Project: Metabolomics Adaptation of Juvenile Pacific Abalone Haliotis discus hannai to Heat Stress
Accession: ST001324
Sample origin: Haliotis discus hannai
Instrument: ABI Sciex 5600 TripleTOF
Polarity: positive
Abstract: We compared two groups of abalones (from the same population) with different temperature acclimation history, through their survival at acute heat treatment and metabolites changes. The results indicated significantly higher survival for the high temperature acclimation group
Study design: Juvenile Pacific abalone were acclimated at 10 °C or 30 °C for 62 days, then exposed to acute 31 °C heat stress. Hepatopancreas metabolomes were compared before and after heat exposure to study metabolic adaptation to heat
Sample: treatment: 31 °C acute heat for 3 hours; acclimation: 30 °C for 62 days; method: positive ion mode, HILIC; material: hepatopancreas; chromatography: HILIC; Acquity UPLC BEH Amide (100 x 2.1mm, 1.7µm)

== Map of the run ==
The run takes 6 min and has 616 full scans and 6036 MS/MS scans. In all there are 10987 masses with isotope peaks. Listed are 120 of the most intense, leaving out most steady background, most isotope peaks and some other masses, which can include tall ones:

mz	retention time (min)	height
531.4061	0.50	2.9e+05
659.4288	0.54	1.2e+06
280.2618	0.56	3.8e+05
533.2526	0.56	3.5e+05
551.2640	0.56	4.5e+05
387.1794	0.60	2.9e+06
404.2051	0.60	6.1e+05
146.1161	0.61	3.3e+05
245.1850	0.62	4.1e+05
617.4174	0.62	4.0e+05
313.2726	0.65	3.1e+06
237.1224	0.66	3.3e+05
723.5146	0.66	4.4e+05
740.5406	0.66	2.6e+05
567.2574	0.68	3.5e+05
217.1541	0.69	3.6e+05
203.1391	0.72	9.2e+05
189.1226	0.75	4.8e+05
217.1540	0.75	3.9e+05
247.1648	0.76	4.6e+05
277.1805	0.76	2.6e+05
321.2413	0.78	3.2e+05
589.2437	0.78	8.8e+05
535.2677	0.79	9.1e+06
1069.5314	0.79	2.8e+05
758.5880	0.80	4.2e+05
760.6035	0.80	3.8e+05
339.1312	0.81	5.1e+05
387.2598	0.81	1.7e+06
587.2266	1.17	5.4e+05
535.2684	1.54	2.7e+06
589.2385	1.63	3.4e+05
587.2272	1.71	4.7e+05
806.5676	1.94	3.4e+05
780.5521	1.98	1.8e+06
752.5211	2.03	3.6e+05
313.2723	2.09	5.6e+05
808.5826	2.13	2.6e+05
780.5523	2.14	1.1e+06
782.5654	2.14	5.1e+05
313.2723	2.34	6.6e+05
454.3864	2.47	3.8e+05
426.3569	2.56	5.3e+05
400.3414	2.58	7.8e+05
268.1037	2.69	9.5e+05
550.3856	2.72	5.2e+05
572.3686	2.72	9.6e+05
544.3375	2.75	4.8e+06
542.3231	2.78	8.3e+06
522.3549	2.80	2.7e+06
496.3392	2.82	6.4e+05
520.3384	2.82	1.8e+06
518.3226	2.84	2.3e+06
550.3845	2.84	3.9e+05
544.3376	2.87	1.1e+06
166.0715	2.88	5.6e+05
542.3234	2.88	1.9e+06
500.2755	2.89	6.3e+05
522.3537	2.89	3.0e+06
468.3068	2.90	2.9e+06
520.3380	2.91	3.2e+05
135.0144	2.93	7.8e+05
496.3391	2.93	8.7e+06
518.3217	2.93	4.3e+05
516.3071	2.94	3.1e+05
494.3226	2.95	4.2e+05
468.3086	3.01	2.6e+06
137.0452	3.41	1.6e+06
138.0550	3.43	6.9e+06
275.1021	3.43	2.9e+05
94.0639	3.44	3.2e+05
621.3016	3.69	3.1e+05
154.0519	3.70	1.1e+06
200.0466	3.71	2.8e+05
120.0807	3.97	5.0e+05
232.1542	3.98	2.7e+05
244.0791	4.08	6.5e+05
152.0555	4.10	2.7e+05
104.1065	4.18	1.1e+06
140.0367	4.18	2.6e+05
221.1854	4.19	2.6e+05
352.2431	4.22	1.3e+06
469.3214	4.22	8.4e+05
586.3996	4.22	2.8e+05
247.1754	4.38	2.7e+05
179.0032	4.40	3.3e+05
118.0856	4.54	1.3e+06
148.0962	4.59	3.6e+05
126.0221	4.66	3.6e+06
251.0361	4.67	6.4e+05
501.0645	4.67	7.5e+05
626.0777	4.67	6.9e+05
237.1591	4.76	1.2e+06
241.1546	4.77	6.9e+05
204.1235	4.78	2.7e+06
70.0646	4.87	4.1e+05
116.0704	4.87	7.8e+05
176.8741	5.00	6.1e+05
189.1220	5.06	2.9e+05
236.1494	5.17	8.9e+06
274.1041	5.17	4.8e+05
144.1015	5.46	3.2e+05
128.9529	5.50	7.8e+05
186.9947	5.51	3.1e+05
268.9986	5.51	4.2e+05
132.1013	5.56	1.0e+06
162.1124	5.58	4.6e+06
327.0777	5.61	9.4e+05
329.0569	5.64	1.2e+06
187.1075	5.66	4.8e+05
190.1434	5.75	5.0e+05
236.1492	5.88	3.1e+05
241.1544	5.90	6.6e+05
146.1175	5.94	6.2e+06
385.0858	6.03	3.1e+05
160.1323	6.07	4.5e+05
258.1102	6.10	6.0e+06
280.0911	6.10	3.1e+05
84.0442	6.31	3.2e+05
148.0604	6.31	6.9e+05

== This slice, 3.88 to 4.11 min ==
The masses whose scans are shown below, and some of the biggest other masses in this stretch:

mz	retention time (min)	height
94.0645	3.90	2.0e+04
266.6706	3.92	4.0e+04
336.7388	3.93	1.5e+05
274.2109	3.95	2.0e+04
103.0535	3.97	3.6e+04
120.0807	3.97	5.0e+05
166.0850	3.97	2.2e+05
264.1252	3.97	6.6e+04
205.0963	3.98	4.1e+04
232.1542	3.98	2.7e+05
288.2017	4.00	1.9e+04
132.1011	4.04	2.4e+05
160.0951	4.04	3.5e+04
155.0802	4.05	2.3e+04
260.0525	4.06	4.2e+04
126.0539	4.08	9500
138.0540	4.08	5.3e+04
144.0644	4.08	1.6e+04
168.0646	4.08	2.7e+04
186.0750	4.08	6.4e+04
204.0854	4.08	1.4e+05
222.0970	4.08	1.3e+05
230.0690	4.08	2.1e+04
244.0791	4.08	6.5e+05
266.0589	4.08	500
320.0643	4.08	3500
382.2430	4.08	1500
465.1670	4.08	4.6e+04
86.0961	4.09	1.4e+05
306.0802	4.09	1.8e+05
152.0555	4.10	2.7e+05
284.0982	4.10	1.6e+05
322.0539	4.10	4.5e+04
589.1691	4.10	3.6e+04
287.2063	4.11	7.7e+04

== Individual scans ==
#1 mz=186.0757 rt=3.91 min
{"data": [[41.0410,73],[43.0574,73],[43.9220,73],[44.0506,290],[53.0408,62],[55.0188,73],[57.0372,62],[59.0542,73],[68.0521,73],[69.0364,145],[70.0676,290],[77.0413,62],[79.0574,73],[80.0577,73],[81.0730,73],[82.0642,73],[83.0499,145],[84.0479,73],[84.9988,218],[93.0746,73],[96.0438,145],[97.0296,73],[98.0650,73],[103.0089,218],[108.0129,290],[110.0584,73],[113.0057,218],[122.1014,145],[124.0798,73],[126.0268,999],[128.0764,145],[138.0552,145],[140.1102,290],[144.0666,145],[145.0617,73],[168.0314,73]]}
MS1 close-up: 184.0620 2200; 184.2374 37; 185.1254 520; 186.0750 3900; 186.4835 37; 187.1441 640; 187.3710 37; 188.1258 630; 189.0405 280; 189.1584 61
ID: The ion is C8H12NO4+. A better scan would help confirm this. Some main peaks are unassigned, so the spectrum may be mixed.

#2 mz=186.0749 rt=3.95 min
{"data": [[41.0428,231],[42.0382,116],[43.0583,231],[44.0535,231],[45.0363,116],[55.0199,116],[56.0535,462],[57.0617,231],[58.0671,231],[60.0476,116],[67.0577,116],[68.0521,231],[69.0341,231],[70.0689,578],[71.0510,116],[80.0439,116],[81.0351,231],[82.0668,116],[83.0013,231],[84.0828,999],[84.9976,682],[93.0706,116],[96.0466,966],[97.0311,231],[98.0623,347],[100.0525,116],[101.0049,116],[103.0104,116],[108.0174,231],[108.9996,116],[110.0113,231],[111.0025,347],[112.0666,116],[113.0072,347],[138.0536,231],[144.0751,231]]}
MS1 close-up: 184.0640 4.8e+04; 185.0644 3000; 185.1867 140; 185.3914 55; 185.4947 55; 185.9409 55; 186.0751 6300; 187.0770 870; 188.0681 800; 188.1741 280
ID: Ion formula probably C8H12NO4+. Some main peaks are unassigned, so the spectrum may be mixed.

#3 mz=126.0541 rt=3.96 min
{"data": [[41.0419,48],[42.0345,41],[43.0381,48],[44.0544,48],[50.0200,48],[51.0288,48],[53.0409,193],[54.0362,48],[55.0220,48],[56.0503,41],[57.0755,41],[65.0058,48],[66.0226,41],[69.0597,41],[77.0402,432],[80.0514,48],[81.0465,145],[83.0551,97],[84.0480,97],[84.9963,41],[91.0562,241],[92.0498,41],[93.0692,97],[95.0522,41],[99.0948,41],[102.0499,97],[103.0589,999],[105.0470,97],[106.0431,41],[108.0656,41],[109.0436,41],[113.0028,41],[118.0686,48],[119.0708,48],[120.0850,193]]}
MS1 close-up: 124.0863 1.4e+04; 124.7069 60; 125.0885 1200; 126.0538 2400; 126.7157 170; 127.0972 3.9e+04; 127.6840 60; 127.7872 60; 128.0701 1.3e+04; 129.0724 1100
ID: The ion is C6H8NO2+. A better scan would help confirm this. Some main peaks are unassigned, so the spectrum may be mixed.

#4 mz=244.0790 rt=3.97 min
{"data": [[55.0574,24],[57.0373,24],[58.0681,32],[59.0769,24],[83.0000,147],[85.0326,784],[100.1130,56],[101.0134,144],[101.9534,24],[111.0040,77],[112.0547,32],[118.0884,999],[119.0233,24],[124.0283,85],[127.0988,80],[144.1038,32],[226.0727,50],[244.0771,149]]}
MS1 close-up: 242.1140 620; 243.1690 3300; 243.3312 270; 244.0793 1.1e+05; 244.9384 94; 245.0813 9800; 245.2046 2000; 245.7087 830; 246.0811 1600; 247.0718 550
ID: Ion C8H15NNaO6+, likely [M+Na]+ of C8H15NO6; structure open. This ion alone may not settle the call. (p = 0.93).
Assigned peaks: 118.0884 = C5H12NO2+

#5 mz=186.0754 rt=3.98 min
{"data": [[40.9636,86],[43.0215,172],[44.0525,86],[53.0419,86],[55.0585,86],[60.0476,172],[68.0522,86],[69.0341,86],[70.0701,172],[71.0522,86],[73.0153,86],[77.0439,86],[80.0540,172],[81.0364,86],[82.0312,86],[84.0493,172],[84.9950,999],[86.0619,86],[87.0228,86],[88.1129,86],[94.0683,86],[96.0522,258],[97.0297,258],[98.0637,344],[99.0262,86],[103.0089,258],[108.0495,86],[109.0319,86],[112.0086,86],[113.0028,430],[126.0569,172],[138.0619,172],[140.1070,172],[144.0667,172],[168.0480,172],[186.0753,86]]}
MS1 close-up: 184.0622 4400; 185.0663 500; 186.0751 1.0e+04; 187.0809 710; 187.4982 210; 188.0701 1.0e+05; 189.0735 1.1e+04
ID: Ion formula probably C8H12NO4+. Some main peaks are unassigned, so the spectrum may be mixed.

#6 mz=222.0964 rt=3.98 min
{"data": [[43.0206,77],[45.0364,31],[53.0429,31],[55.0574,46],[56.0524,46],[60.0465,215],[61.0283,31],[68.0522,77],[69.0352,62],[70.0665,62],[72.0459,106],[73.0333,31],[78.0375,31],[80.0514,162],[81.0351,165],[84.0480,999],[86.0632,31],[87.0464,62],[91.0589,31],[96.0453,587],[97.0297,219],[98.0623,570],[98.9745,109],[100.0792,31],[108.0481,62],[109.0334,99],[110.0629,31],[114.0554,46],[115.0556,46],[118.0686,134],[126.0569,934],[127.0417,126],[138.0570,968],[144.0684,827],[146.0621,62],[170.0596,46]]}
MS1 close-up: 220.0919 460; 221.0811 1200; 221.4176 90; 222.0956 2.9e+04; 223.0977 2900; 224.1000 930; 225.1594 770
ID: Appears at about the same time as scan 4, and the two masses fit one molecule, C8H15NO6, as [M+Na]+ there and [M+H]+ here. The ion is then C8H16NO6+.
Assigned peaks: 138.0570 = C7H8NO2+ | 126.0569 = C6H8NO2+ | 114.0554 = C5H8NO2+ | 98.0623 = C5H8NO+ | 97.0297 = C5H5O2+ | 96.0453 = C5H6NO+ | 81.0351 = C5H5O+ | 80.0514 = C5H6N+ | 72.0459 = C3H6NO+ | 70.0665 = C4H8N+ | 69.0352 = C4H5O+
Structure candidates for C8H15NO6 [M+H]+, most likely first: N-acetylglucosamine, CC(=O)NC1C(O)OC(CO)C(O)C1O 38% | N-Acetyl-D-Mannosamine, CC(=O)NC(C=O)C(O)C(O)C(O)CO 11% | CC(=O)NC(C(=O)C(O)CO)C(O)CO 4% | not listed 47%

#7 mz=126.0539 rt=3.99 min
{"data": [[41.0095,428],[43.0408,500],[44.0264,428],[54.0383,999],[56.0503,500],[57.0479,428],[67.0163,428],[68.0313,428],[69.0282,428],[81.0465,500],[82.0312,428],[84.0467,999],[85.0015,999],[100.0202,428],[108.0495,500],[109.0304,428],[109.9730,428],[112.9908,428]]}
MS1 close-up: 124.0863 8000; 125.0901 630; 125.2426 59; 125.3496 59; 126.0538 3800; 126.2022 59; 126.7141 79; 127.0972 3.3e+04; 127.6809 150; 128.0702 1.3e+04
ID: Ion formula probably C6H8NO2+. Some main peaks are unassigned, so the spectrum may be mixed.

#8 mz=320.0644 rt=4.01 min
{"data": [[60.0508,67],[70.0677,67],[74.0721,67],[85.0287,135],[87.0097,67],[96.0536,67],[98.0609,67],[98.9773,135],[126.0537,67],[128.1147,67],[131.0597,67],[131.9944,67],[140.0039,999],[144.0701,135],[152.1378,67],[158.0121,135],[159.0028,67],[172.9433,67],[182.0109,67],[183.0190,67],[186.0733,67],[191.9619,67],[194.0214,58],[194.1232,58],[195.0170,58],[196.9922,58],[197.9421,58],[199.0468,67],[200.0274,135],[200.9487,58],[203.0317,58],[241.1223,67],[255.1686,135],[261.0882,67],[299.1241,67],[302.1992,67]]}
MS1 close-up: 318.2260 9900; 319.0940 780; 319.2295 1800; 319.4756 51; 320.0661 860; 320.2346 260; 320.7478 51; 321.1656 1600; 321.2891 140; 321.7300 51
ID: Mass differences fit C6H10O5 to 158.0121, C6H12O6 to 140.0039. Fragments with one fitting formula: 87.0097 C3H3O3+, 74.0721 C2H8N3+. No formula scored well. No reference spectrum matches.

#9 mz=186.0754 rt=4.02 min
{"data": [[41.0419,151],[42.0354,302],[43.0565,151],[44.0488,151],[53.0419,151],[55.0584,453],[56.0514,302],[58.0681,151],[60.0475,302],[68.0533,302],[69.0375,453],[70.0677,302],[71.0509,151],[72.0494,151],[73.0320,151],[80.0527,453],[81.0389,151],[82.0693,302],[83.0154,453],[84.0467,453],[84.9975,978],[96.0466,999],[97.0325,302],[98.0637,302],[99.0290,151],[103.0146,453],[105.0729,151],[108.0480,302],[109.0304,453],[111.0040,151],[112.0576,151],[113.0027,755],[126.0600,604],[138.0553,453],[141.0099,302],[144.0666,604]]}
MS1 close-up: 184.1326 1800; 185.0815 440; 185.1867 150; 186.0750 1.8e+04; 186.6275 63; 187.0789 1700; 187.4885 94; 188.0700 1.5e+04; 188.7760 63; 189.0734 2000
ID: The ion is C8H12NO4+. Some main peaks are unassigned, so the spectrum may be mixed.

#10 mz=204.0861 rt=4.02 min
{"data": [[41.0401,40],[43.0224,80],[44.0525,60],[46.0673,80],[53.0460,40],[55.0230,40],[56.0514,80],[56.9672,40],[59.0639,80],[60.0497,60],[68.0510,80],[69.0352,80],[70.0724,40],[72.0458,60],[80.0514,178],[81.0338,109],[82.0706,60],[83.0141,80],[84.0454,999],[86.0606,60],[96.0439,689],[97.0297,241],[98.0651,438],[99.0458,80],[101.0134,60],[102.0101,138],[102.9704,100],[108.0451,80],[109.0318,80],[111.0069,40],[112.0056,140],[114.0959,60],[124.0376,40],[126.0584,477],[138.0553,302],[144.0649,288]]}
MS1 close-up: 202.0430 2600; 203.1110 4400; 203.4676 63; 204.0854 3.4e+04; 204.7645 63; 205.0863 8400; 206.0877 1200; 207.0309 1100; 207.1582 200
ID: Ion C8H14NO5+, likely [M+H-H2O]+ of C8H15NO6; structure open. This ion alone may not settle the call. (p = 0.88).
Assigned peaks: 138.0553 = C7H8NO2+ | 108.0451 = C6H6NO+ | 99.0458 = C5H7O2+ | 97.0297 = C5H5O2+ | 96.0439 = C5H6NO+ | 86.0606 = C4H8NO+ | 84.0454 = C4H6NO+ | 83.0141 = C4H3O2+ | 81.0338 = C5H5O+ | 80.0514 = C5H6N+ | 72.0458 = C3H6NO+ | 69.0352 = C4H5O+ | 68.0510 = C4H6N+ | 56.0514 = C3H6N+ | 41.0401 = C3H5+

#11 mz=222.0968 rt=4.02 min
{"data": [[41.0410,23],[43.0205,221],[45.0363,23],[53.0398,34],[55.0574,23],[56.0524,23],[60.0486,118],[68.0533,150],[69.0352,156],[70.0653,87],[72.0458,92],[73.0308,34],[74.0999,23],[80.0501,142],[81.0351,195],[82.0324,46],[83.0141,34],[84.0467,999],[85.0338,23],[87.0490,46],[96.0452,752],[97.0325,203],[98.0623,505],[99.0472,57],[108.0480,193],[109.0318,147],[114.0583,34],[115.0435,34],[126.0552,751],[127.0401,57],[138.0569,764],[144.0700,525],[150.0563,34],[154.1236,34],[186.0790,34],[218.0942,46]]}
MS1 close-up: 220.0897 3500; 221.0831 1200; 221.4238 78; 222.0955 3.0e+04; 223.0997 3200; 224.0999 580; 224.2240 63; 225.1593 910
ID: Elutes with scan 4, and together they fit one molecule, C8H15NO6, as [M+Na]+ there and [M+H]+ here. So this ion is probably C8H16NO6+.
Assigned peaks: 138.0569 = C7H8NO2+ | 127.0401 = C6H7O3+ | 126.0552 = C6H8NO2+ | 98.0623 = C5H8NO+ | 96.0452 = C5H6NO+ | 81.0351 = C5H5O+ | 80.0501 = C5H6N+ | 72.0458 = C3H6NO+ | 70.0653 = C4H8N+ | 69.0352 = C4H5O+
Structure candidates for C8H15NO6 [M+H]+, most likely first: N-acetylglucosamine, CC(=O)NC1C(O)OC(CO)C(O)C1O 38% | N-Acetyl-D-Mannosamine, CC(=O)NC(C=O)C(O)C(O)C(O)CO 11% | CC(=O)NC(C(=O)C(O)CO)C(O)CO 4% | not listed 47%

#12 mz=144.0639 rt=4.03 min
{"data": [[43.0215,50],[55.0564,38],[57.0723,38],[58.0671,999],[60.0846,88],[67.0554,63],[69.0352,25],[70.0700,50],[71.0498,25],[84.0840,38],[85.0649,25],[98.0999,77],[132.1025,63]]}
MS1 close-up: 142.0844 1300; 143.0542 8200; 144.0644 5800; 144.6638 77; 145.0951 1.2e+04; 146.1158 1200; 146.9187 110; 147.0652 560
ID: Ion formula probably C6H10NO3+. A better scan would help confirm this. (p = 0.81).
Assigned peaks: 67.0554 = C5H7+ loss of CH3NO3 | 58.0671 = C3H8N+ loss of C3H2O3

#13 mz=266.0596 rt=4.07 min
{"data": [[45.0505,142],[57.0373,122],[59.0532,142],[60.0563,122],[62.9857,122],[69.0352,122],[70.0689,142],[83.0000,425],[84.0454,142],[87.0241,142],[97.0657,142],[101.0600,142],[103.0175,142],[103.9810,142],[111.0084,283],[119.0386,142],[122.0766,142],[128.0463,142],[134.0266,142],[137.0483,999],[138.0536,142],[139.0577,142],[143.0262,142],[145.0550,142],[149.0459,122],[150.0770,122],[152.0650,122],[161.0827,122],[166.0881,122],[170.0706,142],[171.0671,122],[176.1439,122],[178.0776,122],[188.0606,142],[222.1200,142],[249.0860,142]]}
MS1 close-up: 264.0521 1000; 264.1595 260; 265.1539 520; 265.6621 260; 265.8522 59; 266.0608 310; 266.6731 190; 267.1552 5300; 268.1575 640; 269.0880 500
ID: Fragments with one fitting formula: 84.0454 C4H6NO+, 69.0352 C4H5O+. No formula scored well. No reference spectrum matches. The spectrum may be mixed.

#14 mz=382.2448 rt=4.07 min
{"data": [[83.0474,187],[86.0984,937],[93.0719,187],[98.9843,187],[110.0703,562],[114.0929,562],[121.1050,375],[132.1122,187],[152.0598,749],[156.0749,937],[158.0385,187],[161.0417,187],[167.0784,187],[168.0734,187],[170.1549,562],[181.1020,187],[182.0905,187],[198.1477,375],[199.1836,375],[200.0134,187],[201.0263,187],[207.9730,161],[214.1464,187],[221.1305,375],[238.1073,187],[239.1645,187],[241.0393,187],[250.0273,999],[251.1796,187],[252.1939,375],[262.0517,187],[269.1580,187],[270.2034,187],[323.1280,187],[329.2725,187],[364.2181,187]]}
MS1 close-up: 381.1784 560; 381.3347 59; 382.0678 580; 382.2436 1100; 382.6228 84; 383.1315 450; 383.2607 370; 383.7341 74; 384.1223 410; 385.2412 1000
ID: Fragments with one fitting formula: 93.0719 C7H9+, 86.0984 C5H12N+. No formula scored well. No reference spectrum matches.

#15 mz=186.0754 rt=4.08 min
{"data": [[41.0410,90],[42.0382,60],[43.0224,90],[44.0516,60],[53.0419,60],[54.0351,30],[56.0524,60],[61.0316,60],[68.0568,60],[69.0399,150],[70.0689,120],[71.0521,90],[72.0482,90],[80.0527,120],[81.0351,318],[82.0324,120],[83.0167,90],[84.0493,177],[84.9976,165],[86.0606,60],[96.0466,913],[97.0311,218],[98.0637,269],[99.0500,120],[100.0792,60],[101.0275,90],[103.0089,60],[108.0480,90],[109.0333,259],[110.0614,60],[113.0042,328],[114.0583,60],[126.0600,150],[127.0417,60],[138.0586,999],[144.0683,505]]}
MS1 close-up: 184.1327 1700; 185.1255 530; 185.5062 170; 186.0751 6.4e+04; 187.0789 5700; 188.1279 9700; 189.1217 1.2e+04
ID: The ion is C8H12NO4+. This ion alone may not settle the call. Some main peaks are unassigned, so the spectrum may be mixed.

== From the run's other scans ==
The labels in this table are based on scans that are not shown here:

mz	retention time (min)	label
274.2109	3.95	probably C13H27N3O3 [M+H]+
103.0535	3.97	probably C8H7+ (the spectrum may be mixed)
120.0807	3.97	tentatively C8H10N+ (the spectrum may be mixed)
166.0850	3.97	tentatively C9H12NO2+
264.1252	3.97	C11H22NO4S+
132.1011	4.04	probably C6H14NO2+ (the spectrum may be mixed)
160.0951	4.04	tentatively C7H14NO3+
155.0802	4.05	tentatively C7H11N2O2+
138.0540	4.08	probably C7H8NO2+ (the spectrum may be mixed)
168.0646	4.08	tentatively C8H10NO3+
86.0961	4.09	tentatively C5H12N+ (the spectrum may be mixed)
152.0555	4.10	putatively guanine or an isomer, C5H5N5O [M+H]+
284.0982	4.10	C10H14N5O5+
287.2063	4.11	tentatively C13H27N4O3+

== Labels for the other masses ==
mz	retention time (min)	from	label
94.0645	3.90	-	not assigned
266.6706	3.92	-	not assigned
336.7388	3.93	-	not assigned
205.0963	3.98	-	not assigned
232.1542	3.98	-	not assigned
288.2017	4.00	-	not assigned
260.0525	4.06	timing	probably [M+K]+ of the molecule that gives 244.0791 (C8H15NO6)
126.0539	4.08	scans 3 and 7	probably C6H8NO2+ (the spectrum may be mixed)
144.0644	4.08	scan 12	tentatively C6H10NO3+
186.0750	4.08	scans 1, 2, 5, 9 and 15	probably C8H12NO4+ (the spectrum may be mixed)
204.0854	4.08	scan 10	probably C8H15NO6 [M+H-H2O]+
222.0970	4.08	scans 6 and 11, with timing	probably [M+H]+ of the molecule that gives 244.0791 (C8H15NO6)
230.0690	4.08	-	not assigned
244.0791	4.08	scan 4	probably C8H15NO6 [M+Na]+
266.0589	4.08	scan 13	not assigned
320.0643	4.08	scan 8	not assigned
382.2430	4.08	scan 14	not assigned
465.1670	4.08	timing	probably [2M+Na]+ of the molecule that gives 244.0791 (C8H15NO6)
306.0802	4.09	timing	probably [M+Na]+ of the molecule that gives 284.0982 (C10H13N5O5)
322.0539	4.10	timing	probably [M+K]+ of the molecule that gives 284.0982 (C10H13N5O5)
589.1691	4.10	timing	probably [2M+Na]+ of the molecule that gives 284.0982 (C10H13N5O5)

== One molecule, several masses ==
- At 4.08 min, 4 masses probably come from one molecule, C8H15NO6: 244.0791 [M+Na]+, 222.0970 [M+H]+, 260.0525 [M+K]+ and 465.1670 [2M+Na]+.
- At 4.10 min, 4 masses probably come from one molecule, C10H13N5O5: 284.0982 [M+H]+, 306.0802 [M+Na]+, 322.0539 [M+K]+ and 589.1691 [2M+Na]+.